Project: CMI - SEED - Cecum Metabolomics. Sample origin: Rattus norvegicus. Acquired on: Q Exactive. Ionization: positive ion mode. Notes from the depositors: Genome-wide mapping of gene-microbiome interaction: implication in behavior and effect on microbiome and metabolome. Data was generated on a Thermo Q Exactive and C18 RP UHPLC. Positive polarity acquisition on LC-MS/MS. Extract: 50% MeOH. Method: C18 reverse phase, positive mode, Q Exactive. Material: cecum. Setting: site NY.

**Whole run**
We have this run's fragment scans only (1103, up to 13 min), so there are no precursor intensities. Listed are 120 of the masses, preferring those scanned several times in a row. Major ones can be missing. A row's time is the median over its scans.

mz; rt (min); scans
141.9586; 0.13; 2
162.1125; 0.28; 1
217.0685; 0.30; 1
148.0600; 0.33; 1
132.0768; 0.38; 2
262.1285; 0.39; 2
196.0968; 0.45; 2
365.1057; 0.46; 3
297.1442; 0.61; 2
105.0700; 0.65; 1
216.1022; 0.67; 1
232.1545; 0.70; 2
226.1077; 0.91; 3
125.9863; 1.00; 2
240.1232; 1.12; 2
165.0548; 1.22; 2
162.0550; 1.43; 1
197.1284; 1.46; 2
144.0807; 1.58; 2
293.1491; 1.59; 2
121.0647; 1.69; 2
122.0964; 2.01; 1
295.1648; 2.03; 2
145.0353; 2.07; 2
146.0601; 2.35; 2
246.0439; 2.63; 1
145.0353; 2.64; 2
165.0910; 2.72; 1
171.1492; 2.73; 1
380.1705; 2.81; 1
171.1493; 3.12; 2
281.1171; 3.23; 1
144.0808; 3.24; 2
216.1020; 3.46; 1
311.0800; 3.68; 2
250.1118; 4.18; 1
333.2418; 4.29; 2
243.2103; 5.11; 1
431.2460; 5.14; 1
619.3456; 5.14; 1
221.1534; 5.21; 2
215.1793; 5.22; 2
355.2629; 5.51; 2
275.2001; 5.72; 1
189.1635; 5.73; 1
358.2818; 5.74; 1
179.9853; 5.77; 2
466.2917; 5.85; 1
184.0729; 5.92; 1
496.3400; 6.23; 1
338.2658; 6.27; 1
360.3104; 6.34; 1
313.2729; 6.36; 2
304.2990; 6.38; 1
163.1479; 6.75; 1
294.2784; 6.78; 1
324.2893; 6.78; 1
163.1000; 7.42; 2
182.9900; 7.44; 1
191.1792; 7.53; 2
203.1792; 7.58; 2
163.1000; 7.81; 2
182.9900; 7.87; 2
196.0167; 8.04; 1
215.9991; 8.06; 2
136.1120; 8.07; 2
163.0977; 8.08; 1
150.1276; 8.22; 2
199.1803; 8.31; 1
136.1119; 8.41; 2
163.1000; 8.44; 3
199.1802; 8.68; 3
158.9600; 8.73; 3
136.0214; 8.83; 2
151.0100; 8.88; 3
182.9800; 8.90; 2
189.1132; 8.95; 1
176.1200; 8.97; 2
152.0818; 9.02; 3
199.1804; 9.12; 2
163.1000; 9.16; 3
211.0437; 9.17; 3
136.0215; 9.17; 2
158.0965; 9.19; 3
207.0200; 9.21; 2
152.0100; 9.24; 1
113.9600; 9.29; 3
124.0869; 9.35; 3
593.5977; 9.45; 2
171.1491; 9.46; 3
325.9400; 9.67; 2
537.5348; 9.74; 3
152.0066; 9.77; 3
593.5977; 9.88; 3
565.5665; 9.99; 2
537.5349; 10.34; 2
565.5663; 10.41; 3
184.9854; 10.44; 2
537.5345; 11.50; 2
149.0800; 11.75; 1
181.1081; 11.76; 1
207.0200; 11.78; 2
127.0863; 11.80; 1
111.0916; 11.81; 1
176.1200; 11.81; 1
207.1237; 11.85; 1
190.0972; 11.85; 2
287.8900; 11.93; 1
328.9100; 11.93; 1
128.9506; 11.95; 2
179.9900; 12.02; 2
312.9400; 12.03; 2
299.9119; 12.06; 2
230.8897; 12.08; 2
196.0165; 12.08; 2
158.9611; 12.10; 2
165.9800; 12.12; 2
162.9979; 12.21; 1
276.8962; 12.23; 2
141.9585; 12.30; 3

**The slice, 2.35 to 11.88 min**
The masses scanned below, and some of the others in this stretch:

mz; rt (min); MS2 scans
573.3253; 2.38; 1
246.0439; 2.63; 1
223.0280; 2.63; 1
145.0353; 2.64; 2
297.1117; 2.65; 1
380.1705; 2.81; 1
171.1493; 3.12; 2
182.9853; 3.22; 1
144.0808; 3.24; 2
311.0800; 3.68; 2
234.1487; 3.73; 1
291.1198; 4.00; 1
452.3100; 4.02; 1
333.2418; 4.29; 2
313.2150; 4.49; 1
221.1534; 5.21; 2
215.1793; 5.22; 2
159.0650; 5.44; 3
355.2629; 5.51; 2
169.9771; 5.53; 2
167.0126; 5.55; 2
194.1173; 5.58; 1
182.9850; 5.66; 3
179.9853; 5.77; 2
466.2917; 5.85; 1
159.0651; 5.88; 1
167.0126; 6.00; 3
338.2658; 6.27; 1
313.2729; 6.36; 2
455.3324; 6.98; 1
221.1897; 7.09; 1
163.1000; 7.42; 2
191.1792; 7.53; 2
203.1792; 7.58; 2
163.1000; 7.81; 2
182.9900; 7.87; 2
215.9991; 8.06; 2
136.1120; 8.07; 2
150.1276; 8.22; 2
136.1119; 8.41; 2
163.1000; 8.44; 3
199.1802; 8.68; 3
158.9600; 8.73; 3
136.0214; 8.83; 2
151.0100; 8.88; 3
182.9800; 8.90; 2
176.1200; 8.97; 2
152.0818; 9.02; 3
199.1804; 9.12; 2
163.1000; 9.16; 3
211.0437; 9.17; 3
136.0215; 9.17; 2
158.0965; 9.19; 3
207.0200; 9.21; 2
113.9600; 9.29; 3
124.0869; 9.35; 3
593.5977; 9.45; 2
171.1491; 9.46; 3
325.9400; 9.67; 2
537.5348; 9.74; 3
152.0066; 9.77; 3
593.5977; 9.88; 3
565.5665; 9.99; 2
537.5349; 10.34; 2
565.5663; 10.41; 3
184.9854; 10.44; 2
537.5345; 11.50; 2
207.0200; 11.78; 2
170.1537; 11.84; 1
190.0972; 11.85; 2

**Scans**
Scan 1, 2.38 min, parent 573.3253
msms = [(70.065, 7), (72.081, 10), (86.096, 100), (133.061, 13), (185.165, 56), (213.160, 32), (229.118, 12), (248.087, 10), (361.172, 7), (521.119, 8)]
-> Small ions: 86.096 C5H12N+, 72.081 C4H10N+, 70.065 C4H8N+. Commonly read as 86.096 (leucine or isoleucine immonium), though other structures fit.

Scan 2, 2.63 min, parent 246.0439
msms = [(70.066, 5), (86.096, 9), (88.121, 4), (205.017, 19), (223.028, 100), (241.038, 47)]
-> Small ions: 70.066 C4H8N+.

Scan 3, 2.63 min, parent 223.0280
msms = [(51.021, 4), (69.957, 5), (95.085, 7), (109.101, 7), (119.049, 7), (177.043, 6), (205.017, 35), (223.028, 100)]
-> Formula candidates: C8H7N4O2S+, score 0.14. Mass differences fit H2O to 205.017.

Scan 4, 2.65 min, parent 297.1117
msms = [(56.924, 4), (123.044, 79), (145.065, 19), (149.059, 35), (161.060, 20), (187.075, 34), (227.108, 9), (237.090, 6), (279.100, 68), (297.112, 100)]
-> Likely formula C18H16O4 ([M+H]+, ion C18H17O4+). (p = 0.90).
Fragment ions:
123.044: C7H7O2+
145.065: C10H9O+
149.059: C9H9O2+
161.060: C10H9O2+
187.075: C12H11O2+
237.090: C16H13O2+ (C2H4O2 lost)
297.112: C18H17O4+ precursor
Candidates, with the chance of each:
Oc1cc(O)cc(C=CC=CC=Cc2cc(O)cc(O)c2)c1 as [M+H]+, p=0.30
4'-Hydroxyenterolactone, O=C1OCC(Cc2ccc(O)c(O)c2)C1Cc1cccc(O)c1 as [M+H-H2O]+, p=0.04
other, p=0.66

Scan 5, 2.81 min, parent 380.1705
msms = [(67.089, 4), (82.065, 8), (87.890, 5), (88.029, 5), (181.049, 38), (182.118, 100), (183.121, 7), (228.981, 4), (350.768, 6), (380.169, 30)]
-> Best ion formula, uncertain: C19H26NO7+. (p = 0.85).
Fragment ions:
82.065: C5H8N+
181.049: C9H9O4+
182.118: C10H16NO2+
380.169: C19H26NO7+ precursor

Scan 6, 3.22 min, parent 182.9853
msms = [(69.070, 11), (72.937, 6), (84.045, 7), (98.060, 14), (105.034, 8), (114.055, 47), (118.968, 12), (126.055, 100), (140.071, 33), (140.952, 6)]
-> Likely inorganic or metal-containing ion. A better scan would help confirm this. (p = 0.75)

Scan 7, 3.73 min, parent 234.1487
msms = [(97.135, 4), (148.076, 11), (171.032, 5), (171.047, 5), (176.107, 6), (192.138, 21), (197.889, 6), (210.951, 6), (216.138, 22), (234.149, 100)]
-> Composition C14H20NO2+; not identified further. A better scan would help confirm this. (p = 0.97).
Fragment ions:
148.076: C9H10NO+ (C5H10O lost)
176.107: C11H14NO+ (C3H6O lost)
192.138: C12H18NO+ (C2H2O lost)
216.138: C14H18NO+ (H2O lost)
234.149: C14H20NO2+ precursor

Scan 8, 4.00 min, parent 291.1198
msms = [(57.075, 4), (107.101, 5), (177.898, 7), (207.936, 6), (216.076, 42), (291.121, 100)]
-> Best ion formula, uncertain: C14H20NaO5+. (p = 0.72).
Fragment ions:
216.076: C11H13NaO3+•
291.121: C14H20NaO5+ precursor

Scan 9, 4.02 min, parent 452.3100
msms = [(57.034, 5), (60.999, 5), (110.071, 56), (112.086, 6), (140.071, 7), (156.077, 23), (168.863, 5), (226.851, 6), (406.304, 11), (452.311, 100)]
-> Likely formula C24H41N3O5 ([M+H]+, ion C24H42N3O5+). (p = 0.73).
Fragment ions:
57.034: C3H5O+
110.071: C5H8N3+
112.086: C5H10N3+
140.071: C7H10NO2+
156.077: C6H10N3O2+
452.311: C24H42N3O5+ precursor
Candidates for C24H41N3O5 [M+H]+, with the chance of each:
O=C(O)CCCCCCCCCCCCCCCCC(=O)NC(Cc1cnc[nH]1)C(=O)O (in silico), p=0.22
other, p=0.78

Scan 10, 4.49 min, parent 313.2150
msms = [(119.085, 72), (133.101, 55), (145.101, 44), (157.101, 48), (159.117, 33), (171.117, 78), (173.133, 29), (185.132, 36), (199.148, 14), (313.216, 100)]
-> Best ion formula, uncertain: C21H29O2+. (p = 0.81).
Fragment ions:
119.085: C9H11+
133.101: C10H13+
145.101: C11H13+
157.101: C12H13+
159.117: C12H15+
171.117: C13H15+
173.133: C13H17+
185.132: C14H17+
199.148: C15H19+
313.216: C21H29O2+ precursor

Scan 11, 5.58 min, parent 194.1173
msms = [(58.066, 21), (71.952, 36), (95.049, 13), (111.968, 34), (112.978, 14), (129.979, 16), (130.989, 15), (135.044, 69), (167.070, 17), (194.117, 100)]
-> Likely formula C11H16NO2 ([M]+, ion C11H16NO2+).

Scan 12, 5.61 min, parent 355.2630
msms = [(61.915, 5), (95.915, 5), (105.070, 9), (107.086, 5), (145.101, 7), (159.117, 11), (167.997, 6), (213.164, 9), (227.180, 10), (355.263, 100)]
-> Best ion formula, uncertain: C24H35O2+. (p = 0.85).
Fragment ions:
105.070: C8H9+
107.086: C8H11+
145.101: C11H13+
159.117: C12H15+
213.164: C16H21+
227.180: C17H23+
355.263: C24H35O2+ precursor
Candidates for C24H34O2 [M+H]+, with the chance of each:
C=C(C)C(=O)OCC1(C)CCCC2(C)c3ccc(C(C)C)cc3CCC12, p=0.38
CC12C=CC=CC1CCC1C2CCC2(C)C(C3CCC(=O)OC3)CCC12, p=0.05
CCCC(=CC=C(C)C=CC=C(C)C=CC1=CCCCC1)C(=O)OCC, p=0.04
other, p=0.53

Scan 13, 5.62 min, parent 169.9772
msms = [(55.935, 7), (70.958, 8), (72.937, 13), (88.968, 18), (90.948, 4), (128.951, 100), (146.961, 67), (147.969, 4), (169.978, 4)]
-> Likely inorganic or metal-containing ion. (p = 0.80)

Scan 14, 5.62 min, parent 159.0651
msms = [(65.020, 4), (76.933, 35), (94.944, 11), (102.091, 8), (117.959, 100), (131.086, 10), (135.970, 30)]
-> Likely inorganic or metal-containing ion. (p = 0.80)

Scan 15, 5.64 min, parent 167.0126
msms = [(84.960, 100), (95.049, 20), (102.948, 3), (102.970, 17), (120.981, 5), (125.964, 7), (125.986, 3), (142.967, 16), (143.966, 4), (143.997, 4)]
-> Likely inorganic or metal-containing ion. (p = 0.80)

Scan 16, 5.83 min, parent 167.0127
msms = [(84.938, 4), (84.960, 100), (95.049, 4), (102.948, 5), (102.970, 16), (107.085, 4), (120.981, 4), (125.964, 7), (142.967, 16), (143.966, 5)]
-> Likely inorganic or metal-containing ion. (p = 0.80)

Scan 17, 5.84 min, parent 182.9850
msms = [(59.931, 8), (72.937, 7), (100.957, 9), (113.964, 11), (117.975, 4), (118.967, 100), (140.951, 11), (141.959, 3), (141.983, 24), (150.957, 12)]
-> Likely inorganic or metal-containing ion. (p = 0.80)

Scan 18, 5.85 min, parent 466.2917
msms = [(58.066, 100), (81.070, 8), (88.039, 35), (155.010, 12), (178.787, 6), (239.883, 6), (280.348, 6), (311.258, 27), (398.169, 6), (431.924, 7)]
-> Formula candidates: C22H45NO7P+, score 0.54. If right, neutral C22H44NO7P, [M+H]+. Under C22H45NO7P+: fragments: 311.258 C19H35O3+, 155.010 C3H8O5P+, 88.039 C3H6NO2+, 81.070 C6H9+, 58.066 C3H8N+.

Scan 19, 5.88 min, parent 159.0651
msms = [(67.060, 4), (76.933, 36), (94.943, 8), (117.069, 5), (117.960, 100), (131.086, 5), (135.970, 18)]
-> Likely inorganic or metal-containing ion. (p = 0.80)

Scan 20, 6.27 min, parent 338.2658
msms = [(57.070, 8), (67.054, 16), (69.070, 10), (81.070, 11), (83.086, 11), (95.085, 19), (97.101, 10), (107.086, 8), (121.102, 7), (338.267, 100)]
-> Small ions: 121.102 C9H13+, 107.086 C8H11+, 97.101 C7H13+, 95.085 C7H11+, 83.086 C6H11+, 81.070 C6H9+, 69.070 C5H9+, 67.054 C5H7+, 57.070 C4H9+.

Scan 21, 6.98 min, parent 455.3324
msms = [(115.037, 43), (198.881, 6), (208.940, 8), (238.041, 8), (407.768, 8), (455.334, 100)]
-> Composition C24H48NaO6+; not identified further. A better scan would help confirm this. (p = 0.95).
Fragment ions:
115.037: C3H8NaO3+
455.334: C24H48NaO6+ precursor

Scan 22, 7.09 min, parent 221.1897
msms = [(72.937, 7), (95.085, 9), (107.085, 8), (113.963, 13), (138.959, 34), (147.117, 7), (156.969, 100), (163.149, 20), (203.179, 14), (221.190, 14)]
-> Likely formula C15H24O ([M+H]+, ion C15H25O+). Much of the strong signal is not assigned to this ion.

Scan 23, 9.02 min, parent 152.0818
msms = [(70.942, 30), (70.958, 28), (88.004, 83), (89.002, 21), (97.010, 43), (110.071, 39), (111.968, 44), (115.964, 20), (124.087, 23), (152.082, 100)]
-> Best ion formula, uncertain: C7H10N3O+.

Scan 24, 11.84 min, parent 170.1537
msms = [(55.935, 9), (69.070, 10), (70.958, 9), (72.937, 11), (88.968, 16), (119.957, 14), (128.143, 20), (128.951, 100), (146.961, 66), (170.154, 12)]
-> Best ion formula, uncertain: C10H20NO+. Much of the strong signal is not assigned to this ion.

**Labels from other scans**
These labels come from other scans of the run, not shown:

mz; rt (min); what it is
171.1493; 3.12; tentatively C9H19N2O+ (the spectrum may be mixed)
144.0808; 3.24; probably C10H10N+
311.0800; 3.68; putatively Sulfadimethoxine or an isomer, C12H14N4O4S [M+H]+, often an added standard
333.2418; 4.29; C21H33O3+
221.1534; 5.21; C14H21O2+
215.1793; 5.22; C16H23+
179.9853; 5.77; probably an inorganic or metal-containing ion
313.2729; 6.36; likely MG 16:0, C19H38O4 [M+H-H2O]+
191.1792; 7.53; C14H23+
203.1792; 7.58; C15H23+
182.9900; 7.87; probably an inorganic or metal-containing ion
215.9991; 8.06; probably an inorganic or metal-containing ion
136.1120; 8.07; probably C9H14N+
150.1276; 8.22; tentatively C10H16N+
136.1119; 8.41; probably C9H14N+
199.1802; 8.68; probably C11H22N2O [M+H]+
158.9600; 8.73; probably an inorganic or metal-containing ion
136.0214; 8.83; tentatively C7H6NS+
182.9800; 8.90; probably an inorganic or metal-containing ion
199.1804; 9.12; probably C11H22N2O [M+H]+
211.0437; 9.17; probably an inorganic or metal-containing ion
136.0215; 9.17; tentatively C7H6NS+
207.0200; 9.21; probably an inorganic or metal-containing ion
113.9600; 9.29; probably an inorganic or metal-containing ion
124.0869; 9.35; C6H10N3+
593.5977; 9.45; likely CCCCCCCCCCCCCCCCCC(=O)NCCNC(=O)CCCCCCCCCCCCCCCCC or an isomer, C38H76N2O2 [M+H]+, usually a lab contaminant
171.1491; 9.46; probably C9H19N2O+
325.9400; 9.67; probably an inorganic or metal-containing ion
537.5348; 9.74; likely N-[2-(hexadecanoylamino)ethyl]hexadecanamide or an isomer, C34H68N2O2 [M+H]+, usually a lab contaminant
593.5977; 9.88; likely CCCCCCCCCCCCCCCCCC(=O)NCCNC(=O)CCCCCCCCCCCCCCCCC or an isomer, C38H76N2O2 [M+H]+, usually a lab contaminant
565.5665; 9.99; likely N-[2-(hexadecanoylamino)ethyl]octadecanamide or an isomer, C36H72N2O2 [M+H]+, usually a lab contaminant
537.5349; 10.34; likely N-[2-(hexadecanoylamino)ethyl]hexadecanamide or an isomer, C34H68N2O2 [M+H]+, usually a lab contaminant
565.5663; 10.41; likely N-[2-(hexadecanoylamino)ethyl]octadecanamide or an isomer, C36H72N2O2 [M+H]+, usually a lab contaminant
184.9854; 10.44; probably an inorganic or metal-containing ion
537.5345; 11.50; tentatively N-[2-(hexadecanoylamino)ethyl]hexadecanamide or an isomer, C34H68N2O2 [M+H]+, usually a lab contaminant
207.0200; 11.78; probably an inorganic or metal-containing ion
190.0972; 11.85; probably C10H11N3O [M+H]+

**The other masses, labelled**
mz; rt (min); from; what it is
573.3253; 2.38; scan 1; no label
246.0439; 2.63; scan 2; no label
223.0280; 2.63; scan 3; no label
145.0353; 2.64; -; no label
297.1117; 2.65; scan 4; probably C18H16O4 [M+H]+
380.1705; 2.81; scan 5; tentatively C19H26NO7+
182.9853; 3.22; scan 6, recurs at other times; probably an inorganic or metal-containing ion (perhaps background, or a peak's tail)
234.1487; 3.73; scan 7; probably C14H20NO2+
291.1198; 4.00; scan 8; tentatively C14H20NaO5+
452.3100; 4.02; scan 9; probably C24H41N3O5 [M+H]+
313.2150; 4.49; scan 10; tentatively C21H29O2+
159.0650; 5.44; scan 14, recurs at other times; probably an inorganic or metal-containing ion (perhaps background, or a peak's tail)
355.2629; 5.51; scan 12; tentatively C24H35O2+
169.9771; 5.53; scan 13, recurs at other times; probably an inorganic or metal-containing ion (perhaps background, or a peak's tail)
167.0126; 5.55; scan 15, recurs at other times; probably an inorganic or metal-containing ion (perhaps background, or a peak's tail)
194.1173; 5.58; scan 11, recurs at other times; probably C11H16NO2 [M]+ (perhaps background, or a peak's tail)
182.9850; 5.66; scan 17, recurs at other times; probably an inorganic or metal-containing ion (perhaps background, or a peak's tail)
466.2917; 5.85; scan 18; no label
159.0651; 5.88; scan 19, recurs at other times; probably an inorganic or metal-containing ion (perhaps background, or a peak's tail)
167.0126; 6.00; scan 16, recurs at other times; probably an inorganic or metal-containing ion (perhaps background, or a peak's tail)
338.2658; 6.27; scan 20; no label
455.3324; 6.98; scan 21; probably C24H48NaO6+
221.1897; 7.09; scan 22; probably C15H24O [M+H]+ (the spectrum may be mixed)
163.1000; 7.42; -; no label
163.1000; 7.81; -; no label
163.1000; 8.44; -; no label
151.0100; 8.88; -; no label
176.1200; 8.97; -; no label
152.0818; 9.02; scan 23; tentatively C7H10N3O+
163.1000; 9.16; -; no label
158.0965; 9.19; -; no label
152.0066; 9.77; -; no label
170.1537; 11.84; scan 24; tentatively C10H20NO+ (the spectrum may be mixed)